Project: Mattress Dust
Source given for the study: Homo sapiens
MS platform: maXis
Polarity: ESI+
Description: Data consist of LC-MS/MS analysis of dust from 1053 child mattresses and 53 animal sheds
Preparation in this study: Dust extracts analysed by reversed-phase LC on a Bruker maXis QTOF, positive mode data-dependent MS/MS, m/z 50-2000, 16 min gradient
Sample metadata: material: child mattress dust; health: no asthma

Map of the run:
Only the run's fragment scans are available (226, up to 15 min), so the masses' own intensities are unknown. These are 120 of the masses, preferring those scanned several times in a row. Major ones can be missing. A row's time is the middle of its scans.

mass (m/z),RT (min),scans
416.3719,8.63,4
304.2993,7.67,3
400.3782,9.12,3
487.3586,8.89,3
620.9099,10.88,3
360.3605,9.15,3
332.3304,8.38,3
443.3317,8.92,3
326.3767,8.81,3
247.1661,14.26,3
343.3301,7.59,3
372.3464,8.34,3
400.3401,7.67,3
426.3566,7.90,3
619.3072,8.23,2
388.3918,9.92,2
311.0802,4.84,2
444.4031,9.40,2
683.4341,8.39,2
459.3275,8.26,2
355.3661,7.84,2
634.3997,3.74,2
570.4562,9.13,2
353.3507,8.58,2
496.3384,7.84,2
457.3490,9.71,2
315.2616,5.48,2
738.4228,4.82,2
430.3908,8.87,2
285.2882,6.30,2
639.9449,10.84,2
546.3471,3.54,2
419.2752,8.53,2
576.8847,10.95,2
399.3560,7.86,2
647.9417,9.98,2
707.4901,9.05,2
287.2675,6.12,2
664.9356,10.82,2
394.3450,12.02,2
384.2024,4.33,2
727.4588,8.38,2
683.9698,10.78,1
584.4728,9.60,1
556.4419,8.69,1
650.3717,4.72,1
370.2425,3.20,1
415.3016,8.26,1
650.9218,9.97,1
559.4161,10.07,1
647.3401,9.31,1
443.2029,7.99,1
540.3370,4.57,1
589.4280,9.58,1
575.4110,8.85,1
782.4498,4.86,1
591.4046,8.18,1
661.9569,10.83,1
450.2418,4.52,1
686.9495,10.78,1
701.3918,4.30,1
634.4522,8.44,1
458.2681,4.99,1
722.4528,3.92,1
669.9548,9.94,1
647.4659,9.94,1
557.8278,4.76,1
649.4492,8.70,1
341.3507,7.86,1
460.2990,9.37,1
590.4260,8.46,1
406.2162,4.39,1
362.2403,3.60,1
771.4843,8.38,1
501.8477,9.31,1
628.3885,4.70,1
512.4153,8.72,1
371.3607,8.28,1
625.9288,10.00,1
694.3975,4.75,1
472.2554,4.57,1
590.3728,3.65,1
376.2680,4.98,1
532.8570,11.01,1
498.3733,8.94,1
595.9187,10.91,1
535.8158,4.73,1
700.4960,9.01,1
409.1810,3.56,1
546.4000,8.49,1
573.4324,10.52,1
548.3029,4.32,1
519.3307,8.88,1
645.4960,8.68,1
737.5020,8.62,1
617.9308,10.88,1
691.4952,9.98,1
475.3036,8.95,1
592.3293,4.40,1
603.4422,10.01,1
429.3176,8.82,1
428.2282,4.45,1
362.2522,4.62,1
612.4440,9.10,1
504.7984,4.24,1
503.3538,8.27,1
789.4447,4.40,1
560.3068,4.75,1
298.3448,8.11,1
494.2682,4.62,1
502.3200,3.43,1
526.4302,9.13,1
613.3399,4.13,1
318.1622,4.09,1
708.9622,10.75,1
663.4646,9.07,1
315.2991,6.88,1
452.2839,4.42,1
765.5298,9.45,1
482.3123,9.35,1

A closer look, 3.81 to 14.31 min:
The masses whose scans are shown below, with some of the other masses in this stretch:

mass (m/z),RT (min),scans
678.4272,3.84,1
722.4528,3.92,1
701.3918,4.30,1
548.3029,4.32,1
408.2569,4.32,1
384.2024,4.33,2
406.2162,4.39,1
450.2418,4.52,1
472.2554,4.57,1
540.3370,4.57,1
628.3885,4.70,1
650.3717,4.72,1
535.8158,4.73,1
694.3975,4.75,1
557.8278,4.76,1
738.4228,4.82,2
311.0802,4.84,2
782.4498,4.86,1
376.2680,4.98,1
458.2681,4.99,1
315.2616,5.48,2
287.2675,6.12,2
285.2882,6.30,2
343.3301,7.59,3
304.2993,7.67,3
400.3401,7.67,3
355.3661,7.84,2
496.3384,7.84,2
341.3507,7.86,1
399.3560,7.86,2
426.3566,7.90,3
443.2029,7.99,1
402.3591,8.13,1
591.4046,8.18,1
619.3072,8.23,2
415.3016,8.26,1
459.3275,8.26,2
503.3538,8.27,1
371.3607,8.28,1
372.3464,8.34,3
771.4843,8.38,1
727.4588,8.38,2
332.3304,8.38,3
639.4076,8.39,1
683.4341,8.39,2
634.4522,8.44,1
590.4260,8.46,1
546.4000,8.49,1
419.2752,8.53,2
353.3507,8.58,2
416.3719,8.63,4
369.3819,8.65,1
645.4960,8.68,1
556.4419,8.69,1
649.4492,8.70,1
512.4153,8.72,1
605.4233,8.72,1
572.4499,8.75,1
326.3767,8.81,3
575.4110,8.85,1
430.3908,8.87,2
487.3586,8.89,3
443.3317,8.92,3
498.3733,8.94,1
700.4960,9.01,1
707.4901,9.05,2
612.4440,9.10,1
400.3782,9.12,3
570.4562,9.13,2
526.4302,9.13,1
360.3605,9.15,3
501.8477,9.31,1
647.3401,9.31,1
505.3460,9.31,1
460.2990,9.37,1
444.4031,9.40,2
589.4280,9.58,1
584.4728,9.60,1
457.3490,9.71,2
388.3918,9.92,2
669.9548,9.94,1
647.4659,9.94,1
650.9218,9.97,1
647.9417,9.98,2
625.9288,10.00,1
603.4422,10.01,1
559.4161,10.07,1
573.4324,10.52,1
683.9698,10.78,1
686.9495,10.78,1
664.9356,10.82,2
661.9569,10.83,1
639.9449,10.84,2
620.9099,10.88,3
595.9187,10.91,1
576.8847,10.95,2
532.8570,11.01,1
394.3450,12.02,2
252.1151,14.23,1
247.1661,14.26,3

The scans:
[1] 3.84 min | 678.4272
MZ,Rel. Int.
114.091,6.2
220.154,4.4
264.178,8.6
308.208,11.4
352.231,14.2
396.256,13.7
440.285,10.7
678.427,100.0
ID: Tentative composition C30H64NO15+. This ion alone may not settle the call. Confidence 0.65.

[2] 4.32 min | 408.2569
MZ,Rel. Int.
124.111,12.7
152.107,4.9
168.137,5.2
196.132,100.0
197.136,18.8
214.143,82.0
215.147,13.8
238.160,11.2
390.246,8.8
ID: Ranked ion formulas (unconfirmed): C23H38NO3S+, score 0.82. Top candidate: [M+H]+ of C23H37NO3S.

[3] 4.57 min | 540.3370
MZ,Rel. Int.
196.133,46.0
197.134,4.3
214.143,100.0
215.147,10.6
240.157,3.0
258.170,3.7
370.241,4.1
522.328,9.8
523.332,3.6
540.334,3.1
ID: Ranked ion formulas (unconfirmed): C29H50NO6S+, score 0.53. Top candidate: [M+H]+ of C29H49NO6S. If C29H50NO6S+: fragments: 522.328 C29H48NO5S+, 214.143 C11H20NO3+, 196.133 C11H18NO2+.

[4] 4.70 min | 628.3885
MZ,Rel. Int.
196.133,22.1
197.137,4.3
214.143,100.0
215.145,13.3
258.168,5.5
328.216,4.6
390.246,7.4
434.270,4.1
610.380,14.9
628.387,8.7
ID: Ranked ion formulas (unconfirmed): C36H54NO8+, score 0.54; C33H58NO8S+, score 0.18. Top candidate: [M+H]+ of C36H53NO8. If C36H54NO8+: assigned product ions: 214.143 C11H20NO3+, 196.133 C11H18NO2+. Losses from the precursor: H2O to 610.380.

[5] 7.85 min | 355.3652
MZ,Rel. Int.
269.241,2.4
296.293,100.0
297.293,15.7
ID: Assigned product ions: 297.293 C18H37N2O+, 296.293 C19H38NO+. [M]+ of C22H47N2O; a weak lead is 3-(hexadecanoylamino)propyl-trimethylazanium, CCCCCCCCCCCCCCCC(=O)NCCC[N+](C)(C)C or something close to it. Confidence 0.51. Likely class: Fatty Acyls.

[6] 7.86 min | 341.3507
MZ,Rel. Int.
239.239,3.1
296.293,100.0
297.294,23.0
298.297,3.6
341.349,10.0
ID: Likely N-[3-(dimethylamino)propyl]hexadecanamide, CCCCCCCCCCCCCCCC(=O)NCCCN(C)C or a close isomer (C21H44N2O, [M+H]+). Confidence 0.74. Likely class: Fatty Acyls.

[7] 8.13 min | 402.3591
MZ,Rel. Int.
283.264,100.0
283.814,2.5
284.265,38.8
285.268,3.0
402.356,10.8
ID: Likely 2-hexadecanoyloxyethyl-bis(2-hydroxyethyl)-methylazanium, CCCCCCCCCCCCCCCC(=O)OCC[N+](C)(CCO)CCO or a close isomer (C23H48NO4, [M]+). Confidence 0.70.

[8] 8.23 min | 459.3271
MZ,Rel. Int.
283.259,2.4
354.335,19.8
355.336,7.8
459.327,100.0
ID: Tentative composition C25H47O7+. This ion alone may not settle the call.

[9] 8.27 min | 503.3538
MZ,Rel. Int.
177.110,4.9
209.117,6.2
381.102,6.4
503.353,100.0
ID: Tentative composition C25H52NaO8+. This ion alone may not settle the call.

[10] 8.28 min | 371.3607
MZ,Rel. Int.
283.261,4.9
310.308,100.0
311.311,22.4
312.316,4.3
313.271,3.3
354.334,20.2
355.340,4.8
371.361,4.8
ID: Assigned product ions: 354.334 C22H44NO2+, 310.308 C20H40NO+, 283.261 C18H35O2+. Likely formula C22H46N2O2 ([M+H]+, ion C22H47N2O2+). Confidence 0.99.

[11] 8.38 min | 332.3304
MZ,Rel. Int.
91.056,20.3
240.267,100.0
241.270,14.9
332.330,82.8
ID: [M]+ of C23H42N; a weak lead is dodecyl-[(4-ethylphenyl)methyl]-dimethylazanium, CCCCCCCCCCCC[N+](C)(C)Cc1ccc(CC)cc1 or something close to it. A better scan would help confirm this. Confidence 0.54.

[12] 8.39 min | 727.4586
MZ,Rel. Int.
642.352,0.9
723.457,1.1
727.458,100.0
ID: Ion formula C37H68NaO12+; adduct and structure open. This ion alone may not settle the call.

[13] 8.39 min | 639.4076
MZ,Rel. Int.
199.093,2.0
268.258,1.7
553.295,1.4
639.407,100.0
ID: Tentative composition C35H59O10+. A better scan would help confirm this.

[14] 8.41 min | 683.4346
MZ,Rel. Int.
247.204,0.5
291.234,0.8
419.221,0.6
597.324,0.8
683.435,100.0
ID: Tentatively Dereplicator Identification - 26-deoxylaidlomycin, CCC(=O)OC(C(C)C(=O)O)C(C)C1OC2(CCC(C)(C3CCC(C)(C4OC(C5OC(C)(O)C(C)CC5C)CC4C)O3)O2)CC(O)C1C (C37H62O11, [M+H]+). A better scan would help confirm this. Confidence 0.58.
Candidates for C37H62O11 [M+H]+, with the chance of each:
  Dereplicator Identification - 26-deoxylaidlomycin, CCC(=O)OC(C(C)C(=O)O)C(C)C1OC2(CCC(C)(C3CCC(C)(C4OC(C5OC(C)(O)C(C)CC5C)CC4C)O3)O2)CC(O)C1C: 58%
  CCC(=O)OC(C(C)C(=O)O)C(C)C1OC2(CCC1C)CCC(C)(C1CCC(C)(C3OC(C4OC(O)(CO)C(C)CC4C)CC3C)O1)O2 (in silico): 3%
  none of these: 39%

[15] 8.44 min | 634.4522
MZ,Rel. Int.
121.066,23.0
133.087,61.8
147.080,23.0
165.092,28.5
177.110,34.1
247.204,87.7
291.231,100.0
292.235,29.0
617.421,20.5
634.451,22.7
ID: Assigned ions: 291.231 C19H31O2+, 247.204 C17H27O+, 133.087 C6H13O3+. Tentatively Nonoxynol-9, CCCCCCCCCc1ccc(OCCOCCOCCOCCOCCOCCOCCOCCOCCO)cc1 (C33H60O10, [M+NH4]+). Confidence 0.53. Likely class: Phenol ethers.
Candidates for C33H60O10 [M+NH4]+, with the chance of each:
  Nonoxynol-9, CCCCCCCCCc1ccc(OCCOCCOCCOCCOCCOCCOCCOCCOCCO)cc1: 53%
  CCC(C)CCC(CC)c1ccc(OCCOCCOCCOCCOCCOCCOCCOCCOCCO)cc1: 7%
  CCC(C)CC(C)(CC)c1ccc(OCCOCCOCCOCCOCCOCCOCCOCCOCCO)cc1: 6%
  CCCCCCC(C)(C)c1ccc(OCCOCCOCCOCCOCCOCCOCCOCCOCCO)cc1: 5%
  none of these: 29%

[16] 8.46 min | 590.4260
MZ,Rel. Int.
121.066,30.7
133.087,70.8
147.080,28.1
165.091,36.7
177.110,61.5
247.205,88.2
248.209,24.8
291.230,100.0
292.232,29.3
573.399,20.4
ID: Fragments: 291.230 C19H31O2+, 247.205 C17H27O+. [M+NH4]+ of C31H56O9; a weak lead is CCCCCCCCCc1ccc(OCCOCCOCCOCCOCCOCCOCCOCCO)cc1 or something close to it. Confidence 0.52. Likely class: Benzene and substituted derivatives.
Candidates for C31H56O9 [M+NH4]+, with the chance of each:
  CCCCCCC(C)(C)c1ccc(OCCOCCOCCOCCOCCOCCOCCOCCO)cc1: 19%
  CCCCCCCCCc1ccc(OCCOCCOCCOCCOCCOCCOCCOCCO)cc1: 19%
  none of these: 62%

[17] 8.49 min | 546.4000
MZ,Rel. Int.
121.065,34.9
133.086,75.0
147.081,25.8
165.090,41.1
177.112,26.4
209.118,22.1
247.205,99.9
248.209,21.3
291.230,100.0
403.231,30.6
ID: Fragments: 291.230 C19H31O2+, 247.205 C17H27O+. [M+NH4]+ of C29H52O8; a weak lead is CCCCCCCCCc1ccc(OCCOCCOCCOCCOCCOCCOCCO)cc1 or something close to it. Confidence 0.51.
Candidates for C29H52O8 [M+NH4]+, with the chance of each:
  CCCCCCCCCc1ccc(OCCOCCOCCOCCOCCOCCOCCO)cc1: 21%
  CCCCCCC(C)(C)c1ccc(OCCOCCOCCOCCOCCOCCOCCO)cc1: 17%
  none of these: 62%

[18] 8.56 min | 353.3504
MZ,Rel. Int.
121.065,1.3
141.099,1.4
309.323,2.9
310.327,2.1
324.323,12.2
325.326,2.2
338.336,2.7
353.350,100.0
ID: Fragment formulas: 324.323 C21H42NO+, 309.323 C20H41N2+, 121.065 C8H9O+. Likely formula C22H44N2O ([M+H]+, ion C22H45N2O+). Confidence 0.77.
Candidates, with the chance of each:
  2-(2-heptadecyl-4,5-dihydroimidazol-1-yl)ethanol, CCCCCCCCCCCCCCCCCC1=NCCN1CCO as [M+H]+: 43%
  CCCCCCCCCCCCCCCC1=NCC[N+]1(CC)CCO as [M]+: 4%
  none of these: 53%

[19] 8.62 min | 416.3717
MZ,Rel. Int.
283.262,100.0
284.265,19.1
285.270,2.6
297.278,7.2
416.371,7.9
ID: Assigned product ions: 297.278 C19H37O2+, 283.262 C18H35O2+. Tentative composition C24H50NO4+. Confidence 0.71.

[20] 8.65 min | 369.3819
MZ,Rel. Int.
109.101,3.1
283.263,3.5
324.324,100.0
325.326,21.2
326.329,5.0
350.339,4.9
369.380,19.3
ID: Likely Stearamidopropyl dimethylamine, CCCCCCCCCCCCCCCCCC(=O)NCCCN(C)C or a close isomer (C23H48N2O, [M+H]+). Confidence 0.80. Likely class: Fatty Acyls.

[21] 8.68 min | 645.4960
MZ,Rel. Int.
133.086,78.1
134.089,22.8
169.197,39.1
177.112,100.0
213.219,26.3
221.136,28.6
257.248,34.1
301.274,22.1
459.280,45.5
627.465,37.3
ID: Ranked ion formulas (unconfirmed): C37H65N4O5+, score 0.39; C34H69N4O5S+, score 0.14.

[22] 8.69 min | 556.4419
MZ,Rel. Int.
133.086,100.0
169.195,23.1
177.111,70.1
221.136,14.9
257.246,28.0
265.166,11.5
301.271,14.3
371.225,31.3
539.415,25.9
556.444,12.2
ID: Fragment formulas: 371.225 C16H35O9+, 257.246 C16H33O2+, 177.111 C8H17O4+, 133.086 C6H13O3+. [M+NH4]+ of C28H58O9; a weak lead is Octaethylene glycol monododecyl ether, CCCCCCCCCCCCOCCOCCOCCOCCOCCOCCOCCOCCO or something close to it. Confidence 0.60. Likely class: Organooxygen compounds.

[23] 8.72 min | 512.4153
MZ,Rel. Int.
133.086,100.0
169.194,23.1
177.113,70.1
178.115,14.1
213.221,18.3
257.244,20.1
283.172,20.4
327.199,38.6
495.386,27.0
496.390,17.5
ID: Assigned ions: 495.386 C26H55O8+, 327.199 C14H31O8+, 177.113 C8H17O4+, 133.086 C6H13O3+. [M+NH4]+ of C26H54O8; a weak lead is Dodecylheptaglycol, CCCCCCCCCCCCOCCOCCOCCOCCOCCOCCOCCO or something close to it. Confidence 0.64. Likely class: Organooxygen compounds.

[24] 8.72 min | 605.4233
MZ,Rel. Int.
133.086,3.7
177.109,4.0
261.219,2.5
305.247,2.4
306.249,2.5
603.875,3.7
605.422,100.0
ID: Tentative composition C30H62NaO10+. Confidence 0.67.

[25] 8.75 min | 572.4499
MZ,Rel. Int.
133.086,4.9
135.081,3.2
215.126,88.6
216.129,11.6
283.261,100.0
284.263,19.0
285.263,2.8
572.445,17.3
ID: Assigned ions: 283.261 C18H35O2+, 215.126 C11H19O4+. Tentative composition C32H62NO7+. Confidence 0.67.
Candidates for C32H62NO7 [M]+, with the chance of each:
  CCCCCCCCCCCCCCCC(=O)OCC[N+](C)(CCO)CCOC(=O)CCCCCCCC(=O)O (in silico): 14%
  none of these: 86%

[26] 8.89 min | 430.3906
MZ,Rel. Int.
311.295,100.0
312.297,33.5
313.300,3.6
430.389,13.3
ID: [M]+ of C25H52NO4; a weak lead is bis(2-hydroxyethyl)-methyl-(2-octadecanoyloxyethyl)azanium, CCCCCCCCCCCCCCCCCC(=O)OCC[N+](C)(CCO)CCO or something close to it. Confidence 0.62.

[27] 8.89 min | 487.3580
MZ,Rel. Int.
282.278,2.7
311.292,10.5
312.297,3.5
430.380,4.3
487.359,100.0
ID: Likely formula C25H52O7 ([M+Na]+, ion C25H52NaO7+). This ion alone may not settle the call. Confidence 0.73.

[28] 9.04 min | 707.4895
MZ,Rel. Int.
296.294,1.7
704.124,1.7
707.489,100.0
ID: Tentative composition C35H72NaO12+. This ion alone may not settle the call.

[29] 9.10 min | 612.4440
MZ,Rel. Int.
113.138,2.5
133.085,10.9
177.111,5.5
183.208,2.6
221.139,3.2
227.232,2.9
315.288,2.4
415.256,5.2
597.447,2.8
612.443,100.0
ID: Ranked ion formulas (unconfirmed): C32H63NNaO8+, score 0.09; C34H62NO8+, score 0.09.

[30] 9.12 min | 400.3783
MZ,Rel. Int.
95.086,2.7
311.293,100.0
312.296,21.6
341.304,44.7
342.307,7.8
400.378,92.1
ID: Fragments: 341.304 C21H41O3+, 311.293 C20H39O2+. Likely formula C24H50NO3 ([M]+, ion C24H50NO3+). Confidence 0.81.

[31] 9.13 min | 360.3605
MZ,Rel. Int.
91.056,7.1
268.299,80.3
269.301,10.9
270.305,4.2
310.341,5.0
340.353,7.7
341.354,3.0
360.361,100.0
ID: [M]+ of C25H46N; a weak lead is Cetalkonium, CCCCCCCCCCCCCCCC[N+](C)(C)Cc1ccccc1 or something close to it. Confidence 0.61. Likely class: Benzene and substituted derivatives. A better scan would help confirm this.

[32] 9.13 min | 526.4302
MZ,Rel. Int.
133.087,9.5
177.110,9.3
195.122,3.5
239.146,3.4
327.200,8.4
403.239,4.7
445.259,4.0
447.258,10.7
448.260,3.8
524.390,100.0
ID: Ion formula C27H60NO8+; adduct and structure open. A better scan would help confirm this. Much of the strong signal is not assigned to this ion.

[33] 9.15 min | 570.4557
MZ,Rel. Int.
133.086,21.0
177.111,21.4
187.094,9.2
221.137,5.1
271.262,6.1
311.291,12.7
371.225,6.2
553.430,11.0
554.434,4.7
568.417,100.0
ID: Fragments: 553.430 C29H61O9+, 371.225 C16H35O9+, 311.291 C20H39O2+, 271.262 C17H35O2+, 177.111 C8H17O4+, 133.086 C6H13O3+. Likely formula C29H60O9 ([M+NH4]+, ion C29H64NO9+).

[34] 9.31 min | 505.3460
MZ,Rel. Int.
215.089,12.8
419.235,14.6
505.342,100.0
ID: Tentative composition C28H50NaO6+. A better scan would help confirm this. Confidence 0.72.

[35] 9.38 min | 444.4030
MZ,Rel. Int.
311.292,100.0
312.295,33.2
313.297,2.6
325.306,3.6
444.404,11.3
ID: Tentative composition C26H54NO4+. Confidence 0.68.
Candidates for C26H54NO4 [M]+, with the chance of each:
  CCCCCCCCCCCCCCCCCC(=O)OCC[N+](C)(C)CCOCCO (in silico): 11%
  none of these: 89%

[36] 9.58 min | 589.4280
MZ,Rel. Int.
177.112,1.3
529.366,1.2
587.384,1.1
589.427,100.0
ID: Tentative composition C32H61O9+. A better scan would help confirm this.

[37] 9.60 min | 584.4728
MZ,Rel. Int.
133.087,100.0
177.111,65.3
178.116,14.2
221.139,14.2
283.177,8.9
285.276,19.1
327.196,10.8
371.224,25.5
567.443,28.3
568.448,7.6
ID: Assigned product ions: 567.443 C30H63O9+, 371.224 C16H35O9+, 177.111 C8H17O4+, 133.087 C6H13O3+. [M+NH4]+ of C30H62O9; a weak lead is CCCCCCCCCCCCCCOCCOCCOCCOCCOCCOCCOCCOCCO or something close to it. Confidence 0.52. Likely class: Organooxygen compounds.

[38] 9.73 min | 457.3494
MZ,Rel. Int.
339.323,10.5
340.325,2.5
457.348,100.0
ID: Tentative composition C24H50NaO6+. This ion alone may not settle the call. Confidence 0.73.

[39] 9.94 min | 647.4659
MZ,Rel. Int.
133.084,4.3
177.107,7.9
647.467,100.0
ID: Tentative composition C33H68NaO10+. A better scan would help confirm this.

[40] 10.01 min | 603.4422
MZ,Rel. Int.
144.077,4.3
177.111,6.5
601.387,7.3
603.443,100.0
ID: Likely formula C31H64O9 ([M+Na]+, ion C31H64NaO9+). A better scan would help confirm this. Confidence 0.73.
Candidates for C31H64O9 [M+Na]+, with the chance of each:
  CCCCCCCCCCCCCCCOCCOCCOCCOCCOCCOCCOCCOCCO: 20%
  CCCCCCCCCCCCCOCCOCCOCCOCCOCCOCCOCCOCCOCC: 12%
  CCCCCCCCCCCCOCC(C)OCC(C)OCC(C)OCCOCCOCCOCCOCCO: 3%
  none of these: 65%

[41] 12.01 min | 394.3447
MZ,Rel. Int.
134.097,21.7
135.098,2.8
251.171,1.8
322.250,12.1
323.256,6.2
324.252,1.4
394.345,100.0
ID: Assigned ions: 322.250 C23H32N+, 134.097 C9H12N+. Likely DODPA, CC(C)(C)CC(C)(C)c1ccc(Nc2ccc(C(C)(C)CC(C)(C)C)cc2)cc1 (C28H43N, [M+H]+). Confidence 0.70. Likely class: Benzene and substituted derivatives.
Candidates for C28H43N [M+H]+, with the chance of each:
  DODPA, CC(C)(C)CC(C)(C)c1ccc(Nc2ccc(C(C)(C)CC(C)(C)C)cc2)cc1: 70%
  CCCCCC(C)(C)c1ccc(Nc2ccc(C(C)(C)CCCCC)cc2)cc1: 12%
  CCC(C)(C)C(C)(C)c1ccc(Nc2ccc(C(C)(C)C(C)(C)CC)cc2)cc1: 4%
  none of these: 14%

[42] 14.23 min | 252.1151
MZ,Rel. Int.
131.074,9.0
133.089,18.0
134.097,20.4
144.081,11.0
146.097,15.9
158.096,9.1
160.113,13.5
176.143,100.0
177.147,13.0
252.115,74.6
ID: Ranked ion formulas (unconfirmed): C14H19ClNO+, score 0.41.

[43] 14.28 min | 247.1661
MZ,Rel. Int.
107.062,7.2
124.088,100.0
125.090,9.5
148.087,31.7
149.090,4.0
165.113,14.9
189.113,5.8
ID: Peaks explained: 165.113 C8H13N4+, 148.087 C8H10N3+, 124.088 C6H10N3+, 107.062 C6H7N2+. Tentative composition C12H19N6+. Confidence 0.74.

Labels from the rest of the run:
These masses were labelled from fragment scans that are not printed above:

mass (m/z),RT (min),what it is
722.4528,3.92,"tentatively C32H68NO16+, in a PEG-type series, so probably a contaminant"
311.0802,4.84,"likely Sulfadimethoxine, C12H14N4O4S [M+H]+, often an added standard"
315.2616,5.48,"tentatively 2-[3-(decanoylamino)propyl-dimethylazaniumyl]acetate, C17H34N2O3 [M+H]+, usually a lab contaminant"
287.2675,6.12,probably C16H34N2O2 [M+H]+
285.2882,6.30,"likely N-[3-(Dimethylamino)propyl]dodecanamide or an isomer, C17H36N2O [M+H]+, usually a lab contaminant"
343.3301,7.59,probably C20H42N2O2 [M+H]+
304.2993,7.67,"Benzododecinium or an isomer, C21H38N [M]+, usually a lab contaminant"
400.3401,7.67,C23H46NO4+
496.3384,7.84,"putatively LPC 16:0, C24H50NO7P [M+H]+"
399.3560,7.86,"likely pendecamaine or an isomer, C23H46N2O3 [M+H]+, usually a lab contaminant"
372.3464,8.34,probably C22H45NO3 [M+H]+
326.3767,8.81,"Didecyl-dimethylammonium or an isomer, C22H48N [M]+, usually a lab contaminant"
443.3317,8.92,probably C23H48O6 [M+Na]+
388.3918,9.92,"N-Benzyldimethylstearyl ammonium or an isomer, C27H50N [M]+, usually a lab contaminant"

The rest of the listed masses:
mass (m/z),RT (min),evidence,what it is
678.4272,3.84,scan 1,"tentatively C30H64NO15+, in a PEG-type series, so probably a contaminant"
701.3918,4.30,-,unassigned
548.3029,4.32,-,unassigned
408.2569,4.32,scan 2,unassigned
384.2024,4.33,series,"probably an ethoxylated polymer, one of a series with steps of C2H4O"
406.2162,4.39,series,"probably an ethoxylated polymer, one of a series with steps of C2H4O"
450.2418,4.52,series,"probably an ethoxylated polymer, one of a series with steps of C2H4O"
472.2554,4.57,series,"probably an ethoxylated polymer, one of a series with steps of C2H4O"
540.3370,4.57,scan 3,unassigned
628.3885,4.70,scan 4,unassigned
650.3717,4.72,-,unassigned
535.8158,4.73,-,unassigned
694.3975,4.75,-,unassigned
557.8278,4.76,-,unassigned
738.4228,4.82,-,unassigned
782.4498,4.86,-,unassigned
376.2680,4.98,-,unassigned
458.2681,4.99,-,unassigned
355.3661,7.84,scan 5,"tentatively 3-(hexadecanoylamino)propyl-trimethylazanium or an isomer, C22H47N2O [M]+, usually a lab contaminant"
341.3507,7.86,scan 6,"likely N-[3-(dimethylamino)propyl]hexadecanamide or an isomer, C21H44N2O [M+H]+, usually a lab contaminant"
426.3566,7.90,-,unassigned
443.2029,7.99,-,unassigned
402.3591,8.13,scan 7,"likely 2-hexadecanoyloxyethyl-bis(2-hydroxyethyl)-methylazanium or an isomer, C23H48NO4 [M]+, usually a lab contaminant"
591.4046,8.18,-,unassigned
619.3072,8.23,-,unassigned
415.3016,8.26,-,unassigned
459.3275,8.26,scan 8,tentatively C25H47O7+
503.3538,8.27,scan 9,tentatively C25H52NaO8+
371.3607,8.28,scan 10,probably C22H46N2O2 [M+H]+
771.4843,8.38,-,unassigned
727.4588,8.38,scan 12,probably C37H68NaO12+
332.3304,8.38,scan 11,"tentatively dodecyl-[(4-ethylphenyl)methyl]-dimethylazanium or an isomer, C23H42N [M]+, usually a lab contaminant"
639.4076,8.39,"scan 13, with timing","tentatively C35H59O10+, though it may just be [M+Na]+ of the molecule that gives 634.4522 (tentatively Nonoxynol-9), usually a lab contaminant"
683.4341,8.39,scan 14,"tentatively Dereplicator Identification - 26-deoxylaidlomycin, C37H62O11 [M+H]+"
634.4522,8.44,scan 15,"tentatively Nonoxynol-9, C33H60O10 [M+NH4]+, usually a lab contaminant"
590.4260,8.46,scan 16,"tentatively CCCCCCCCCc1ccc(OCCOCCOCCOCCOCCOCCOCCOCCO)cc1 or an isomer, C31H56O9 [M+NH4]+, usually a lab contaminant"
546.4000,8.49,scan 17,"tentatively CCCCCCCCCc1ccc(OCCOCCOCCOCCOCCOCCOCCO)cc1 or an isomer, C29H52O8 [M+NH4]+, usually a lab contaminant"
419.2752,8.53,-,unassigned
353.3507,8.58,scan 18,probably C22H44N2O [M+H]+
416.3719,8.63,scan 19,tentatively C24H50NO4+
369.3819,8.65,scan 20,"likely Stearamidopropyl dimethylamine or an isomer, C23H48N2O [M+H]+, usually a lab contaminant"
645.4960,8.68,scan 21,unassigned
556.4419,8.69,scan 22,"tentatively Octaethylene glycol monododecyl ether or an isomer, C28H58O9 [M+NH4]+, usually a lab contaminant"
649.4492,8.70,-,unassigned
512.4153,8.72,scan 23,"tentatively Dodecylheptaglycol or an isomer, C26H54O8 [M+NH4]+, usually a lab contaminant"
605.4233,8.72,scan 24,tentatively C30H62NaO10+
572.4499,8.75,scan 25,tentatively C32H62NO7+
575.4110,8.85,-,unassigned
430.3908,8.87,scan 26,"tentatively bis(2-hydroxyethyl)-methyl-(2-octadecanoyloxyethyl)azanium or an isomer, C25H52NO4 [M]+, usually a lab contaminant"
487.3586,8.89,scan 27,probably C25H52O7 [M+Na]+
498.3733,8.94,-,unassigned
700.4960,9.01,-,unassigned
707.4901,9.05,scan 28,tentatively C35H72NaO12+
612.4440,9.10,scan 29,unassigned
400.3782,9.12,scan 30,probably C24H50NO3 [M]+
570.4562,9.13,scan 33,probably C29H60O9 [M+NH4]+
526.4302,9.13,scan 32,probably C27H60NO8+ (the spectrum may be mixed)
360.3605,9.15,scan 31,"tentatively Cetalkonium or an isomer, C25H46N [M]+, usually a lab contaminant"
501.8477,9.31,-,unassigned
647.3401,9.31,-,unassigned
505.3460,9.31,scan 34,tentatively C28H50NaO6+
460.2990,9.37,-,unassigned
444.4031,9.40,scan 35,tentatively C26H54NO4+
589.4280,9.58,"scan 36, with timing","tentatively C32H61O9+, though it may just be [M+Na]+ of the molecule that gives 584.4728 (tentatively CCCCCCCCCCCCCCOCCOCCOCCOCCOCCOCCOCCOCCO or an isomer), usually a lab contaminant"
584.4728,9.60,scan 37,"tentatively CCCCCCCCCCCCCCOCCOCCOCCOCCOCCOCCOCCOCCO or an isomer, C30H62O9 [M+NH4]+, usually a lab contaminant"
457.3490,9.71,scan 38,tentatively C24H50NaO6+
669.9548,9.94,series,"probably an ethoxylated polymer, one of a series with steps of C2H4O"
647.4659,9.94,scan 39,tentatively C33H68NaO10+
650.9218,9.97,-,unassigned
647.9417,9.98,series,"probably an ethoxylated polymer, one of a series with steps of C2H4O"
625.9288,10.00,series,"probably an ethoxylated polymer, one of a series with steps of C2H4O"
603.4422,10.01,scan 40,probably C31H64O9 [M+Na]+
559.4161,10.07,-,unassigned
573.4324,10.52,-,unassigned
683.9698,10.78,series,"probably an ethoxylated polymer, one of a series with steps of C2H4O"
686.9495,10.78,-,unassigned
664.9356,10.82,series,"probably an ethoxylated polymer, one of a series with steps of C2H4O"
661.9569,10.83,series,"probably an ethoxylated polymer, one of a series with steps of C2H4O"
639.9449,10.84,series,"probably an ethoxylated polymer, one of a series with steps of C2H4O"
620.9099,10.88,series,"probably an ethoxylated polymer, one of a series with steps of C2H4O"
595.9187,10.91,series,"probably an ethoxylated polymer, one of a series with steps of C2H4O"
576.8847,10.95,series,"probably an ethoxylated polymer, one of a series with steps of C2H4O"
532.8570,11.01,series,"probably an ethoxylated polymer, one of a series with steps of C2H4O"
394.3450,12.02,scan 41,"likely DODPA, C28H43N [M+H]+, usually a lab contaminant"
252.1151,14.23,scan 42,unassigned
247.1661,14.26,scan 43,tentatively C12H19N6+